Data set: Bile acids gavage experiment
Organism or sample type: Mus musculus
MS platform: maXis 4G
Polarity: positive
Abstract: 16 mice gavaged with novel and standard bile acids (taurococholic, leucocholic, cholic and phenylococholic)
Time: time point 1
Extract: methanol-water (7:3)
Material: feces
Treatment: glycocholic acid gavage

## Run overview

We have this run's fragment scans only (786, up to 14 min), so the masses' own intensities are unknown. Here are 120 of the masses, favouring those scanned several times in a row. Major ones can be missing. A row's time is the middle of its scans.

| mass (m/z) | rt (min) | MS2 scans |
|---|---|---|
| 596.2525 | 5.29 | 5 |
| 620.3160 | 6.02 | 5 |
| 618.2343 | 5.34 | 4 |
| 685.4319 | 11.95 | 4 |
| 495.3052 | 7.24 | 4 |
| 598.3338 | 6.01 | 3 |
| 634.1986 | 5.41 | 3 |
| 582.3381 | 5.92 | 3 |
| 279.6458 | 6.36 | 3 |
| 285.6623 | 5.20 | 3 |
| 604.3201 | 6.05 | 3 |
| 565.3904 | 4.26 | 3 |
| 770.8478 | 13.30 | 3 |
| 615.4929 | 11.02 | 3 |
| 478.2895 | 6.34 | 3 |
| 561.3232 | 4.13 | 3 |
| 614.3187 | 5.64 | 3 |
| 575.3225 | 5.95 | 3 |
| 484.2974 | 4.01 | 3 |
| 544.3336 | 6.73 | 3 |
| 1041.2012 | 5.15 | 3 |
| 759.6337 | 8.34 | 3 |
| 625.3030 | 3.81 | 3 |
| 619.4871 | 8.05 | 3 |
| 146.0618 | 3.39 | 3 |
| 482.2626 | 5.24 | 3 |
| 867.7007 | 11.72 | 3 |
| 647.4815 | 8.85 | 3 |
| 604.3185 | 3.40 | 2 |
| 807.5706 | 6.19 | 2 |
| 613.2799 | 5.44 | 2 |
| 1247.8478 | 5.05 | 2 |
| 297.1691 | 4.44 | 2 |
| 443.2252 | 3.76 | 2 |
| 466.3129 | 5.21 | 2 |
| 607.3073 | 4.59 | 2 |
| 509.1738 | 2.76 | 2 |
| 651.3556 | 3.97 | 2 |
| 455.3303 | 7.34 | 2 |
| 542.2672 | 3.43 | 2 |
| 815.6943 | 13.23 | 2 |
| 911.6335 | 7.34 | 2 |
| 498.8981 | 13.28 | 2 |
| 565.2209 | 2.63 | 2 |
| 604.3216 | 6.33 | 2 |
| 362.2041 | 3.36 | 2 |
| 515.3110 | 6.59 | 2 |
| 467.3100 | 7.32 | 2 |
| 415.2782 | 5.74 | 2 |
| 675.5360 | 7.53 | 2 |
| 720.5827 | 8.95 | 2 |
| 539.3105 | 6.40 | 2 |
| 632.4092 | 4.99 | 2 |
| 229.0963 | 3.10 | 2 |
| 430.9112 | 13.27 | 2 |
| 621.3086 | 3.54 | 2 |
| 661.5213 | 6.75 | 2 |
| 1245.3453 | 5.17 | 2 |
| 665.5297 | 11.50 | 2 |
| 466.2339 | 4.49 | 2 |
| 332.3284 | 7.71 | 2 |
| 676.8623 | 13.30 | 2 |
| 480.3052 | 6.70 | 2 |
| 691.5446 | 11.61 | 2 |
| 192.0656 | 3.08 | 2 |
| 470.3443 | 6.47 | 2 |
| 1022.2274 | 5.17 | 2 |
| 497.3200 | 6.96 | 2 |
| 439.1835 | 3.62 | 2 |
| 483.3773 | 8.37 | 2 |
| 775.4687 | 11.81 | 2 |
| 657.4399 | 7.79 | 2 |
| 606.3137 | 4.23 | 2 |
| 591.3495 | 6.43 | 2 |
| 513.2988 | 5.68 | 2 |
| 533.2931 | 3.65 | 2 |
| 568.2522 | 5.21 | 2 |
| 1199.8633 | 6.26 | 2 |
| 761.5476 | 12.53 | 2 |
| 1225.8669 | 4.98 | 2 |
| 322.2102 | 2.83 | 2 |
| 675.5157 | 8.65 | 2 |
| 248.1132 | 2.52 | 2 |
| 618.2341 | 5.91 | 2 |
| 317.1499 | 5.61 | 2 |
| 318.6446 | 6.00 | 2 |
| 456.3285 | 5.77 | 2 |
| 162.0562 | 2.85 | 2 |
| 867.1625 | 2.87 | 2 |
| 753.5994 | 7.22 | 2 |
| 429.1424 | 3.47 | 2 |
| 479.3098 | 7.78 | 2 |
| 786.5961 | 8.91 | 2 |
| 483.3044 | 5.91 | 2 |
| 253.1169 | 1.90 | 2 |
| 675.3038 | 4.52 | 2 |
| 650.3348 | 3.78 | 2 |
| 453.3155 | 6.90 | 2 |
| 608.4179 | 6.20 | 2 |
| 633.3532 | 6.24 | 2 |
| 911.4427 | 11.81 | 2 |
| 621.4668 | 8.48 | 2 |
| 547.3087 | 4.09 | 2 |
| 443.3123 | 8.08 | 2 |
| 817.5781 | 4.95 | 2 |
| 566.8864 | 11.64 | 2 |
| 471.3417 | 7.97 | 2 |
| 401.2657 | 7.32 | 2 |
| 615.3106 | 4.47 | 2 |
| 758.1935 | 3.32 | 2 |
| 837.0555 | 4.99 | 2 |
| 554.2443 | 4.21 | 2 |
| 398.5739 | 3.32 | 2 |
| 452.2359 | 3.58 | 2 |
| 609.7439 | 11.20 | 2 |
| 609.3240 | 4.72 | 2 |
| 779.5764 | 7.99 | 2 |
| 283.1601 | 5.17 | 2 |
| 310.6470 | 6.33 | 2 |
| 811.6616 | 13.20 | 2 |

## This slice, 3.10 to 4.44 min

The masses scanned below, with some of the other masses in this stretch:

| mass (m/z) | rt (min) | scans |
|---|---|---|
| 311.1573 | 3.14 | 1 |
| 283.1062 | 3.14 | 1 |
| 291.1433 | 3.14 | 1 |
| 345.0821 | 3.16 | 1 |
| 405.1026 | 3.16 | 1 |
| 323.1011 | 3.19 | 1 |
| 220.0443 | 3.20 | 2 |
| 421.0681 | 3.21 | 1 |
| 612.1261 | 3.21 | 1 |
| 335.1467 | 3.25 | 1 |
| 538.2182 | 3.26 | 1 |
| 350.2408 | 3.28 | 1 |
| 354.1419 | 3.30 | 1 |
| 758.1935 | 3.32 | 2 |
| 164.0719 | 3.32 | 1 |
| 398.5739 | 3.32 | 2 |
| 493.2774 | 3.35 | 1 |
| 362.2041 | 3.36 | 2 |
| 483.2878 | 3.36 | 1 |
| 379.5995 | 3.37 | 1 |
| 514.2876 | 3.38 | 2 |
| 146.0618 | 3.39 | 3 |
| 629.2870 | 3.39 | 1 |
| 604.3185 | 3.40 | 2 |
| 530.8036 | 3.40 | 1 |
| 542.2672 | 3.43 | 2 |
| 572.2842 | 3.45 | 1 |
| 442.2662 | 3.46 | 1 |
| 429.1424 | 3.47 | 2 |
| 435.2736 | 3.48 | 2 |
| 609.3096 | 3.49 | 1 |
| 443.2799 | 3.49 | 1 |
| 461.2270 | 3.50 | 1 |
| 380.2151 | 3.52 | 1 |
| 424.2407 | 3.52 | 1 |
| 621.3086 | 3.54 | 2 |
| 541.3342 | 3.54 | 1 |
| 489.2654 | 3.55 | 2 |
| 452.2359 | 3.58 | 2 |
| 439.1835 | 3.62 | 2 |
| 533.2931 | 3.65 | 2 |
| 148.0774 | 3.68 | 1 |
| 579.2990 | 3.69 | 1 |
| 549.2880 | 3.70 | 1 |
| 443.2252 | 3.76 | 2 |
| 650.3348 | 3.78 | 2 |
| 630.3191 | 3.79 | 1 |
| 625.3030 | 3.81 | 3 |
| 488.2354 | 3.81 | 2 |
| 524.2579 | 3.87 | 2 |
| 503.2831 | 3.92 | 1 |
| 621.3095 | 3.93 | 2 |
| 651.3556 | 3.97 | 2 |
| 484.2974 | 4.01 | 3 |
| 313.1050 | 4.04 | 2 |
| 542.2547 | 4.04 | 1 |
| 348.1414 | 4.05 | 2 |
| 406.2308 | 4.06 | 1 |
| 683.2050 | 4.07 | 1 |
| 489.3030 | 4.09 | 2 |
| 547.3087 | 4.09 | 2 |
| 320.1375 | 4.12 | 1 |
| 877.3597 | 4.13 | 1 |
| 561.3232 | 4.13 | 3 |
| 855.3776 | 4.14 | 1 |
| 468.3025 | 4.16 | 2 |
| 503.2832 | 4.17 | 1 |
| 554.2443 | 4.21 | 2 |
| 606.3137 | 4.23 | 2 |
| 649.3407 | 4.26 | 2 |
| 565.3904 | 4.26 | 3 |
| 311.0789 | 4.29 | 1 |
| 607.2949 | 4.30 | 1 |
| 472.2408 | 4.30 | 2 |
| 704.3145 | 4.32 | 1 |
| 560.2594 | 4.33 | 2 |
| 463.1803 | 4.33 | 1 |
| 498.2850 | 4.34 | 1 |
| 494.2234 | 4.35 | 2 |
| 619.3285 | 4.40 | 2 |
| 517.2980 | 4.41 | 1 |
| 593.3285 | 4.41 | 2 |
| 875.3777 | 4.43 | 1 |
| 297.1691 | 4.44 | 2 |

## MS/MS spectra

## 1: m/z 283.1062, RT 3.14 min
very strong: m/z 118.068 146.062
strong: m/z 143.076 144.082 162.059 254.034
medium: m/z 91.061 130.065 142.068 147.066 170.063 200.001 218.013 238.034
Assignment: Ion C16H15N2O3+, likely [M+H]+ of C16H14N2O3; structure open. Much of the strong signal is not assigned to this ion.

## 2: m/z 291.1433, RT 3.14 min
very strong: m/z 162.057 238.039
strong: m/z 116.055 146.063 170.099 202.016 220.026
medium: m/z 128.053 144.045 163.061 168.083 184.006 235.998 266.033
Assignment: Reads as calcium adduct ion (CaC8H26N3O4Na+). Confidence 0.55.

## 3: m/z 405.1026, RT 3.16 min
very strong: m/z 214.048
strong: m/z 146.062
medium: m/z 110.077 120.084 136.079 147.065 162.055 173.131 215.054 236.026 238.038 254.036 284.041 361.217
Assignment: [2M+Na]+ of C10H9NO3, probably (2-oxo-2,3-dihydro-1H-indol-3-yl)acetic acid, O=C(O)CC1C(O)=Nc2ccccc21. This ion alone may not settle the call. Confidence 0.71.
Fragment ions: 284.041 = C12H9N2NaO5+•; 214.048 = C10H9NNaO3+ loss of C10H9NO3; 162.055 = C9H8NO2+

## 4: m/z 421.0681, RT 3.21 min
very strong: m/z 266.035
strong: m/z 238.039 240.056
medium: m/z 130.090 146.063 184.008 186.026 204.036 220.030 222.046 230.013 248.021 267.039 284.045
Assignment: Ranked ion formulas (unconfirmed): C18H17N2O8S+, score 0.24. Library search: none.

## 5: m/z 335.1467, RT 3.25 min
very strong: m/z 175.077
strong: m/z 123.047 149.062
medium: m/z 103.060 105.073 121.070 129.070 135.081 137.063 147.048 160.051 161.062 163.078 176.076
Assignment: Tentative composition C18H23O6+. This scan alone may not settle the call. Much of the strong signal is not assigned to this ion.

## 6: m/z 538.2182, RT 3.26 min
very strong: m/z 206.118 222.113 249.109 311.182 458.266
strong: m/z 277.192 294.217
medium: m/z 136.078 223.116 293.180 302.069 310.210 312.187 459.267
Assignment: Ion C25H36N3O8S+, likely [M+H]+ of C25H35N3O8S; structure open. This scan alone may not settle the call. Confidence 0.78.
Fragment ions: 458.266 = C25H36N3O5+ loss of SO3; 294.217 = C16H28N3O2+; 293.180 = C14H29O4S+; 277.192 = C16H25N2O2+; 249.109 = C9H17N2O6+; 222.113 = C12H16NO3+; 206.118 = C12H16NO2+; 136.078 = C5H14NOS+

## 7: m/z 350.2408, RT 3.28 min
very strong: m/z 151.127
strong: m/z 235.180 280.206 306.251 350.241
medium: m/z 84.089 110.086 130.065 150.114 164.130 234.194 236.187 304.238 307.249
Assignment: Mass differences fit CH2O2 to 304.238. Small ions: 130.065 C9H8N+. No formula scored well. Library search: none.

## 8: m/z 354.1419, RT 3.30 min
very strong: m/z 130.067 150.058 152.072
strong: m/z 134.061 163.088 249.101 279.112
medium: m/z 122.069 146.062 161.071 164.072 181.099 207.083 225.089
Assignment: Tentative composition C19H20N3O4+. This scan alone may not settle the call. Much of the strong signal is not assigned to this ion.

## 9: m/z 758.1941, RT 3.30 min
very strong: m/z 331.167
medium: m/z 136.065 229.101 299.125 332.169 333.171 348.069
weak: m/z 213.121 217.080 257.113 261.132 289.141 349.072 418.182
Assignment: Ion C25H42N7O14P2S+, likely [M+H]+ of C25H41N7O14P2S; structure open. Confidence 0.90.
Possible structures for C25H41N7O14P2S [M+H]+ (probability): 0.10 CC(C)C(=O)SCCNC(=O)CCNC(=O)C(O)C(C)(C)COP(=O)(O)OP(=O)(O)OCC1OC(n2cnc3c(N)ncnc32)C(O)C1O (in silico); 0.09 CCCC(=O)SCCNC(=O)CCNC(=O)C(O)C(C)(C)COP(=O)(O)OP(=O)(O)OCC1OC(n2cnc3c(N)ncnc32)C(O)C1O (in silico); 0.81 something else

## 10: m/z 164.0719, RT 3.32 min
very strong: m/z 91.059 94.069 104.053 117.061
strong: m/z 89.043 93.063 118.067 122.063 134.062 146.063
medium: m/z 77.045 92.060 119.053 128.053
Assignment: Tentative composition C6H14NO2S+. The call may need more than this one scan. Confidence 0.60.
Fragment ions: 146.063 = C6H12NOS+ loss of H2O; 128.053 = C6H10NS+ loss of 2 H2O; 122.063 = C4H12NOS+ loss of C2H2O; 119.053 = C5H11OS+ loss of CH3NO; 104.053 = C4H10NS+ loss of C2H4O2; 91.059 = C4H11S+ loss of C2H3NO2

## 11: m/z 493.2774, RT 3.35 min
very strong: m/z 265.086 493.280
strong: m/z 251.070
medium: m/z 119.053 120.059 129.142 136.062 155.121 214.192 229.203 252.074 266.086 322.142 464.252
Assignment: [M+H]+ of C28H36N4O4; a weak lead is O=C1C2c3cc(ccc3OC2c2ccc(O)cc2)C2CC(O)=NCCCN1CCCCNCCCN2 or something close to it. Confidence 0.51.
Fragment ions: 493.280 = C28H37N4O4+ precursor; 464.252 = C27H34N3O4+ loss of CH3N; 266.086 = C19H10N2+•; 265.086 = C17H13O3+; 251.070 = C16H11O3+; 229.203 = C11H25N4O+; 214.192 = C11H24N3O+
Possible structures for C28H36N4O4 [M+H]+ (probability): 0.35 O=C1C2c3cc(ccc3OC2c2ccc(O)cc2)C2CC(O)=NCCCN1CCCCNCCCN2; 0.12 O=C1CC2NCCCNCCCCN(CCCN1)C(=O)C=Cc1ccc(O)c(c1)Oc1ccc2cc1; 0.11 O=C1CC2NCCCNCCCCN(CCCN1)C(=O)C1c3c(cccc32)OC1c1ccc(O)cc1; 0.06 O=C1CC2NCCCCNCCCN(CCCN1)C(=O)C1c3cc2ccc3OC1c1ccc(O)cc1; 0.36 something else

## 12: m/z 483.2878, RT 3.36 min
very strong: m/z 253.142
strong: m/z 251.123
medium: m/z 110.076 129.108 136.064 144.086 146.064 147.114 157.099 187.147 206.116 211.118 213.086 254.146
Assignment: Tentative composition C24H44NaO8+. This scan alone may not settle the call.

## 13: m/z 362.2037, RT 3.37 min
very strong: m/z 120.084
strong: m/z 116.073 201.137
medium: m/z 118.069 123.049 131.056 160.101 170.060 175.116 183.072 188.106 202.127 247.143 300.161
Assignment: Tentative composition C19H28N3O4+. This scan alone may not settle the call. Much of the strong signal is not assigned to this ion.

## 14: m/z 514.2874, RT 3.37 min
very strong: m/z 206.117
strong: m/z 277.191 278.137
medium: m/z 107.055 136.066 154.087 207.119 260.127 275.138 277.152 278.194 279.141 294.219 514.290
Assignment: Small ions: 154.087 C8H12NO2+. No formula scored well. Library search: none.

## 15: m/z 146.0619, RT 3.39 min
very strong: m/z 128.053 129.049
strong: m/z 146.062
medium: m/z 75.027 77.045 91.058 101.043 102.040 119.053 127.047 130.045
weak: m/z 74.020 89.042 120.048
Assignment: Tentative composition C6H12NOS+. The call may need more than this one scan. Confidence 0.72.
Fragment ions: 146.062 = C6H12NOS+ precursor; 128.053 = C6H10NS+ loss of H2O; 120.048 = C4H10NOS+ loss of C2H2; 119.053 = C5H11OS+ loss of HCN; 101.043 = C5H9S+ loss of CH3NO; 91.058 = C4H11S+ loss of C2HNO; 75.027 = C3H7S+ loss of C3H5NO

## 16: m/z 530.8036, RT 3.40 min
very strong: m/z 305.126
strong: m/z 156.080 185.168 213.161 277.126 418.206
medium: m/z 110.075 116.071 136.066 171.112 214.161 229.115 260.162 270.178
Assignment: Small ions: 116.071 C5H10NO2+. No formula scored well. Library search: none.

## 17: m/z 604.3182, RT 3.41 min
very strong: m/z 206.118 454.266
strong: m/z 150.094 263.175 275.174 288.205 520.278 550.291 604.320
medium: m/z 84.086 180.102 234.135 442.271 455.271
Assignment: Mass differences fit 3 H2O to 550.291, C6H10O5 to 442.271. No formula scored well. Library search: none.

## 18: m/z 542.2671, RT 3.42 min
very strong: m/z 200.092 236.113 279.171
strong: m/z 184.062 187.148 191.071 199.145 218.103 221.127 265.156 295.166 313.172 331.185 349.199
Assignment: Ion C25H40N3O10+, likely [M+H]+ of C25H39N3O10; structure open. Confidence 0.87.
Fragment ions: 331.185 = C15H27N2O6+; 295.166 = C15H23N2O4+; 279.171 = C15H23N2O3+; 265.156 = C14H21N2O3+; 236.113 = C9H18NO6+; 218.103 = C9H16NO5+; 200.092 = C9H14NO4+; 199.145 = C10H19N2O2+; 191.071 = C11H11O3+; 187.148 = C14H19+; 184.062 = C8H10NO4+
Possible structures for C25H39N3O10 [M+H]+ (probability): 0.15 CC(C)CC(NC(=O)C(NCC(=O)C(O)C(O)C(O)CO)C(C)O)C(=O)NC(Cc1ccccc1)C(=O)O (in silico); 0.03 CCC(C)C(NC(=O)C(NCC(=O)C(O)C(O)C(O)CO)C(C)O)C(=O)NC(Cc1ccccc1)C(=O)O (in silico); 0.82 something else

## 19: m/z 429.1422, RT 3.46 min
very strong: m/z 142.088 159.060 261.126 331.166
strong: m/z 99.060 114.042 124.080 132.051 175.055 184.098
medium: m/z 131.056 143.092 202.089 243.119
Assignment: Ion C15H30N2O8PS+, likely [M+H]+ of C15H29N2O8PS; structure open.

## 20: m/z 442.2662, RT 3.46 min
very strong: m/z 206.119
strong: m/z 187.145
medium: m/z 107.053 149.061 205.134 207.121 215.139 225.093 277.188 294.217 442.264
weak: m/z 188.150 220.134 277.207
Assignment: Ion C25H36N3O4+, likely [M+H]+ of C25H35N3O4; structure open. Confidence 0.82. Likely class: Phenols.
Fragment ions: 294.217 = C16H28N3O2+ loss of C9H8O2; 225.093 = C15H13O2+; 220.134 = C13H18NO2+; 215.139 = C10H19N2O3+; 206.119 = C12H16NO2+; 205.134 = C12H17N2O+; 187.145 = C9H19N2O2+
Possible structures for C25H35N3O4 [M+H]+ (probability): 0.09 O=C(CCc1ccc(O)cc1)NCCCCNCCCNC(=O)CCc1ccc(O)cc1 (in silico); 0.08 NCCCCN(CCCNC(=O)CCc1ccc(O)cc1)C(=O)CCc1ccc(O)cc1 (in silico); 0.83 something else

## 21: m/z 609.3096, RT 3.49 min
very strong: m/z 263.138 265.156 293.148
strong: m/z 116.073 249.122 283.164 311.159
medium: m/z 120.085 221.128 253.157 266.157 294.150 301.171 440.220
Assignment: Tentative composition C29H45N4O10+. Confidence 0.52.
Fragment ions: 440.220 = C26H32O6+•; 311.159 = C15H23N2O5+; 265.156 = C14H21N2O3+; 263.138 = C14H19N2O3+; 253.157 = C13H21N2O3+; 221.128 = C12H17N2O2+

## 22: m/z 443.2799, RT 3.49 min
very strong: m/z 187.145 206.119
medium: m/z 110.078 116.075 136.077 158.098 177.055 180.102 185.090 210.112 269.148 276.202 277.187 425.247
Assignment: Small ions: 158.098 C11H12N+, 136.077 C8H10NO+. No formula scored well. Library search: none.

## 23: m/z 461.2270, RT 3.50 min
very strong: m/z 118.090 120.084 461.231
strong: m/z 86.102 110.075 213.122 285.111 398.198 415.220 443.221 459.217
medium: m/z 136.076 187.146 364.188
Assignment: Mass differences fit H2O to 443.221. No formula scored well. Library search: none.

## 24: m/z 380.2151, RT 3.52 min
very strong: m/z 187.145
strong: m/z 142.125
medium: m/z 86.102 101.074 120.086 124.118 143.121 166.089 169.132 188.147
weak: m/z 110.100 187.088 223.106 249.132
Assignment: Ion C19H30N3O5+, likely [M+H]+ of C19H29N3O5; structure open.

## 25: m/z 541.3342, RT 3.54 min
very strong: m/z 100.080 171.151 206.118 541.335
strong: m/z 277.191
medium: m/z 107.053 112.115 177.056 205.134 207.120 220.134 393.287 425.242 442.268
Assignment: Ion C30H45N4O5+, likely [M+H]+ of C30H44N4O5; structure open. Confidence 0.80. Likely class: Phenols.
Fragment ions: 541.335 = C30H45N4O5+ precursor; 442.268 = C25H36N3O4+ loss of C5H9NO; 425.242 = C25H33N2O4+ loss of C5H12N2O; 393.287 = C21H37N4O3+ loss of C9H8O2; 277.191 = C16H25N2O2+; 220.134 = C13H18NO2+; 206.118 = C12H16NO2+; 205.134 = C12H17N2O+
Possible structures for C30H44N4O5 [M+H]+ (probability): 0.20 CC(=O)NCCCNCCCCN(CCCNC(=O)CCc1ccc(O)cc1)C(=O)CCc1ccc(O)cc1 (in silico); 0.80 something else

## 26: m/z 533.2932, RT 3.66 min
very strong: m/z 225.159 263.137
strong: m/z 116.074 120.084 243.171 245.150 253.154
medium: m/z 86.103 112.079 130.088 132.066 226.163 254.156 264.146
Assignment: Ion C27H41N4O7+, likely [M+H]+ of C27H40N4O7; structure open. Confidence 0.90.
Fragment ions: 264.146 = C11H22NO6+; 253.154 = C13H21N2O3+; 245.150 = C11H21N2O4+; 243.171 = C12H23N2O3+; 225.159 = C12H21N2O2+; 132.066 = C5H10NO3+

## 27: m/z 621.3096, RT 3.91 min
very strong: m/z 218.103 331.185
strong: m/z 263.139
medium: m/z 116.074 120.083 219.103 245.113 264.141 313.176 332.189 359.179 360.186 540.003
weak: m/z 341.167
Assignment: Ion C30H45N4O10+, likely [M+H]+ of C30H44N4O10; structure open. Confidence 0.92.
Fragment ions: 360.186 = C13H30NO10+; 359.179 = C11H27N4O9+; 313.176 = C15H25N2O5+; 263.139 = C14H19N2O3+; 245.113 = C10H17N2O5+; 219.103 = C13H15O3+; 218.103 = C9H16NO5+

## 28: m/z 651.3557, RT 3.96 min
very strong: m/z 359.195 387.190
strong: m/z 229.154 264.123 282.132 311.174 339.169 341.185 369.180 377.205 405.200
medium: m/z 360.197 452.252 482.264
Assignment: Ion C32H51N4O10+, likely [M+H]+ of C32H50N4O10; structure open. Confidence 0.94.
Fragment ions: 311.174 = C19H23N2O2+; 264.123 = C14H18NO4+; 229.154 = C11H21N2O3+
Possible structures for C32H50N4O10 [M+H]+ (probability): 0.18 CC(C)CC(NC(=O)C(Cc1ccccc1)NCC(=O)C(O)C(O)C(O)CO)C(=O)NC(CC(C)C)C(=O)N1CCCC1C(=O)O (in silico); 0.82 something else

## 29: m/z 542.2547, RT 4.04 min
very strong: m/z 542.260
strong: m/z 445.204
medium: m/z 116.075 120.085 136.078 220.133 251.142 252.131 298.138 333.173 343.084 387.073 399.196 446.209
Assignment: Tentative composition C26H40NO11+. The call may need more than this one scan.

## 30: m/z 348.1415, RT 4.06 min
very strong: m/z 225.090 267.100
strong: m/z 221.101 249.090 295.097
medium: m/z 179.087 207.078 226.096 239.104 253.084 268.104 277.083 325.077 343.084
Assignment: Ion C18H22NO6+, likely [M+NH4]+ of C18H18O6; structure open. Confidence 0.96.
Fragment ions: 295.097 = C18H15O4+ loss of 2 H2O + NH3; 267.100 = C17H15O3+; 253.084 = C16H13O3+; 249.090 = C17H13O2+; 225.090 = C15H13O2+ loss of C3H9NO4; 221.101 = C9H17O6+ loss of C9H5N; 179.087 = C14H11+ loss of C4H11NO6

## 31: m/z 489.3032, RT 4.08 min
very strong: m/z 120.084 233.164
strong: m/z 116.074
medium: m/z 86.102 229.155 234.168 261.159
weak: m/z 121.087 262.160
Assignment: Ion formula C26H41N4O5+; adduct and structure open. Confidence 1.00.
Fragment ions: 261.159 = C15H21N2O2+; 233.164 = C14H21N2O+; 229.155 = C11H21N2O3+

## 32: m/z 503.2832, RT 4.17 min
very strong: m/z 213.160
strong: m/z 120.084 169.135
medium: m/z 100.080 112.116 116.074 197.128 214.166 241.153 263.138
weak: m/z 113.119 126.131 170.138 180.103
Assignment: Ion formula C26H39N4O6+; adduct and structure open. Confidence 0.96.
Fragment ions: 263.138 = C14H19N2O3+; 241.153 = C12H21N2O3+; 213.160 = C11H21N2O2+; 197.128 = C10H17N2O2+; 180.103 = C10H14NO2+

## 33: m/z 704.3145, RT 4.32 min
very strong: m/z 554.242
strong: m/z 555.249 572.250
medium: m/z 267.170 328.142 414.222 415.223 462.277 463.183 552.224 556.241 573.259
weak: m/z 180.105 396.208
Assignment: Ranked ion formulas (unconfirmed): C39H50N3O5S2+, score 0.27. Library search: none.

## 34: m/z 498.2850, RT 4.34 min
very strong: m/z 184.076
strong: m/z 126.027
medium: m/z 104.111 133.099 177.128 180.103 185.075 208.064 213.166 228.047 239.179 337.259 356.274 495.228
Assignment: No formula scored well. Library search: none.

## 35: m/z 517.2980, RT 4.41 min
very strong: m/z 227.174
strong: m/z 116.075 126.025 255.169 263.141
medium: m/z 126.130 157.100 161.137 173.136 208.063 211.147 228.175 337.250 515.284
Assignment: No formula scored well. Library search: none.

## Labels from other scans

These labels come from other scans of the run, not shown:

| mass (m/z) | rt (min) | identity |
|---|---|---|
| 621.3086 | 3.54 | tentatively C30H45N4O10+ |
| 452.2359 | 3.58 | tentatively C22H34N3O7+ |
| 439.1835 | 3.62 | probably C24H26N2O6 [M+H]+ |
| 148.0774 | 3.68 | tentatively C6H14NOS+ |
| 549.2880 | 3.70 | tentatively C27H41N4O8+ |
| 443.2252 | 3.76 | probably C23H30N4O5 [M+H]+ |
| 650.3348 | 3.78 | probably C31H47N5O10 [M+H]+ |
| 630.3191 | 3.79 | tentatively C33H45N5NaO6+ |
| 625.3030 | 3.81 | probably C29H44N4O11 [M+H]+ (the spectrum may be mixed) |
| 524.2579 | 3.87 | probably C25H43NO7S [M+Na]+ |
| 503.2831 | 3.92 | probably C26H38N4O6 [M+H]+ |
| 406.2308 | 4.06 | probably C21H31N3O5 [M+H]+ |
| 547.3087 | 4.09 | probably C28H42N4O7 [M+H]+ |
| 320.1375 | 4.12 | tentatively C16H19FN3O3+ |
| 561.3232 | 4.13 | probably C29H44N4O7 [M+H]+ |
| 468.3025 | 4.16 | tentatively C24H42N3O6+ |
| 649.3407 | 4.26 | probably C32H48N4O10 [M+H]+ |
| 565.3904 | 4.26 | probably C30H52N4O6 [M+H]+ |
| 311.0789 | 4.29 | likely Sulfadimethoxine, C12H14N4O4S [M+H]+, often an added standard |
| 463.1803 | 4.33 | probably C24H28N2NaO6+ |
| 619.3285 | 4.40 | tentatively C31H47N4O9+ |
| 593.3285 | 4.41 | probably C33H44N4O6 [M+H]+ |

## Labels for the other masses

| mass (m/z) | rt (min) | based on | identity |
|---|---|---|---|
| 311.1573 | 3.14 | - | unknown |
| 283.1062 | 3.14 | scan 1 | probably C16H14N2O3 [M+H]+ (the spectrum may be mixed) |
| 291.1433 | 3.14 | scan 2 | probably a calcium adduct ion |
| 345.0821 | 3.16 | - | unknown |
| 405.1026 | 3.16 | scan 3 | likely (2-oxo-2,3-dihydro-1H-indol-3-yl)acetic acid, C10H9NO3 [2M+Na]+ |
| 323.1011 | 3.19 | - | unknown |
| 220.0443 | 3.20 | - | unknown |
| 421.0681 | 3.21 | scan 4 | unknown |
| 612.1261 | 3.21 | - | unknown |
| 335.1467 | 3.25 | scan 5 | tentatively C18H23O6+ (the spectrum may be mixed) |
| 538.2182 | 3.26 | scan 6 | probably C25H35N3O8S [M+H]+ |
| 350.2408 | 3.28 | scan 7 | unknown |
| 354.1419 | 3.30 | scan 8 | tentatively C19H20N3O4+ (the spectrum may be mixed) |
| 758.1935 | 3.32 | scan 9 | probably C25H41N7O14P2S [M+H]+ |
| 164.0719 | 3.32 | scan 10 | tentatively C6H14NO2S+ |
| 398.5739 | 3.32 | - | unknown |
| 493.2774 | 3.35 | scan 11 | tentatively O=C1C2c3cc(ccc3OC2c2ccc(O)cc2)C2CC(O)=NCCCN1CCCCNCCCN2 or an isomer, C28H36N4O4 [M+H]+ |
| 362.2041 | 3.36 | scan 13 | tentatively C19H28N3O4+ (the spectrum may be mixed) |
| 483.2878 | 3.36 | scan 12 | tentatively C24H44NaO8+ |
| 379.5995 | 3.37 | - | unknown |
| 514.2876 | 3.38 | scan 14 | unknown |
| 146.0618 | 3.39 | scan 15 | tentatively C6H12NOS+ |
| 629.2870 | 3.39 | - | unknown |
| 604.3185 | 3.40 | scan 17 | unknown |
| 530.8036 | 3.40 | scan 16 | unknown |
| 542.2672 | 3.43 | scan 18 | probably C25H39N3O10 [M+H]+ |
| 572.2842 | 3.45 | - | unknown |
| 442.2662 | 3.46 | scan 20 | probably C25H35N3O4 [M+H]+ |
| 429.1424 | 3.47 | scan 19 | probably C15H29N2O8PS [M+H]+ |
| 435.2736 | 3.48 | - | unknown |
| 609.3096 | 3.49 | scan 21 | tentatively C29H45N4O10+ |
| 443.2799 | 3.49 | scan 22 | unknown |
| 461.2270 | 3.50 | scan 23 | unknown |
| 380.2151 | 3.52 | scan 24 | probably C19H29N3O5 [M+H]+ |
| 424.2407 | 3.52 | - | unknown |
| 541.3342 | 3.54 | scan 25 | probably C30H44N4O5 [M+H]+ |
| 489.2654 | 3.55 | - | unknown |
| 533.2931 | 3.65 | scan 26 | probably C27H40N4O7 [M+H]+ |
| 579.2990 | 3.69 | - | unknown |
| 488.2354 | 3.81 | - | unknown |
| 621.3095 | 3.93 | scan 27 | probably C30H44N4O10 [M+H]+ |
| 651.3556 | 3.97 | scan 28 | probably C32H50N4O10 [M+H]+ |
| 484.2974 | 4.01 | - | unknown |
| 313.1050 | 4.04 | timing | probably [M+H-H2O]+ of the molecule that gives 348.1414 (C18H18O6) |
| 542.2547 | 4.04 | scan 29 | tentatively C26H40NO11+ |
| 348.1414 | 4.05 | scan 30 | probably C18H18O6 [M+NH4]+ |
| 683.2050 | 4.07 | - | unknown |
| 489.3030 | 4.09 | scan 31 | C26H41N4O5+ |
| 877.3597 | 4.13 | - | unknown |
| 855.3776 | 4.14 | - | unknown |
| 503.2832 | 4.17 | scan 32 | C26H39N4O6+ |
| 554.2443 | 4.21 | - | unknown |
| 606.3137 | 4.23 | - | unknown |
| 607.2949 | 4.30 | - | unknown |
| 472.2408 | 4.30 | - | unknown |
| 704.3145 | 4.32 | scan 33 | unknown |
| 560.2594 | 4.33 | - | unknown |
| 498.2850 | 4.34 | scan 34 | unknown |
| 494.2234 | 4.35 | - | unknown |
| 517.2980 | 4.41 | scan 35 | unknown |
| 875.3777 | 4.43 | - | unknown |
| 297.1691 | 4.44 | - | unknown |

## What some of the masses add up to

- At 4.05 min, 2 masses probably come from one molecule, C18H18O6: 348.1414 [M+NH4]+ and 313.1050 [M+H-H2O]+.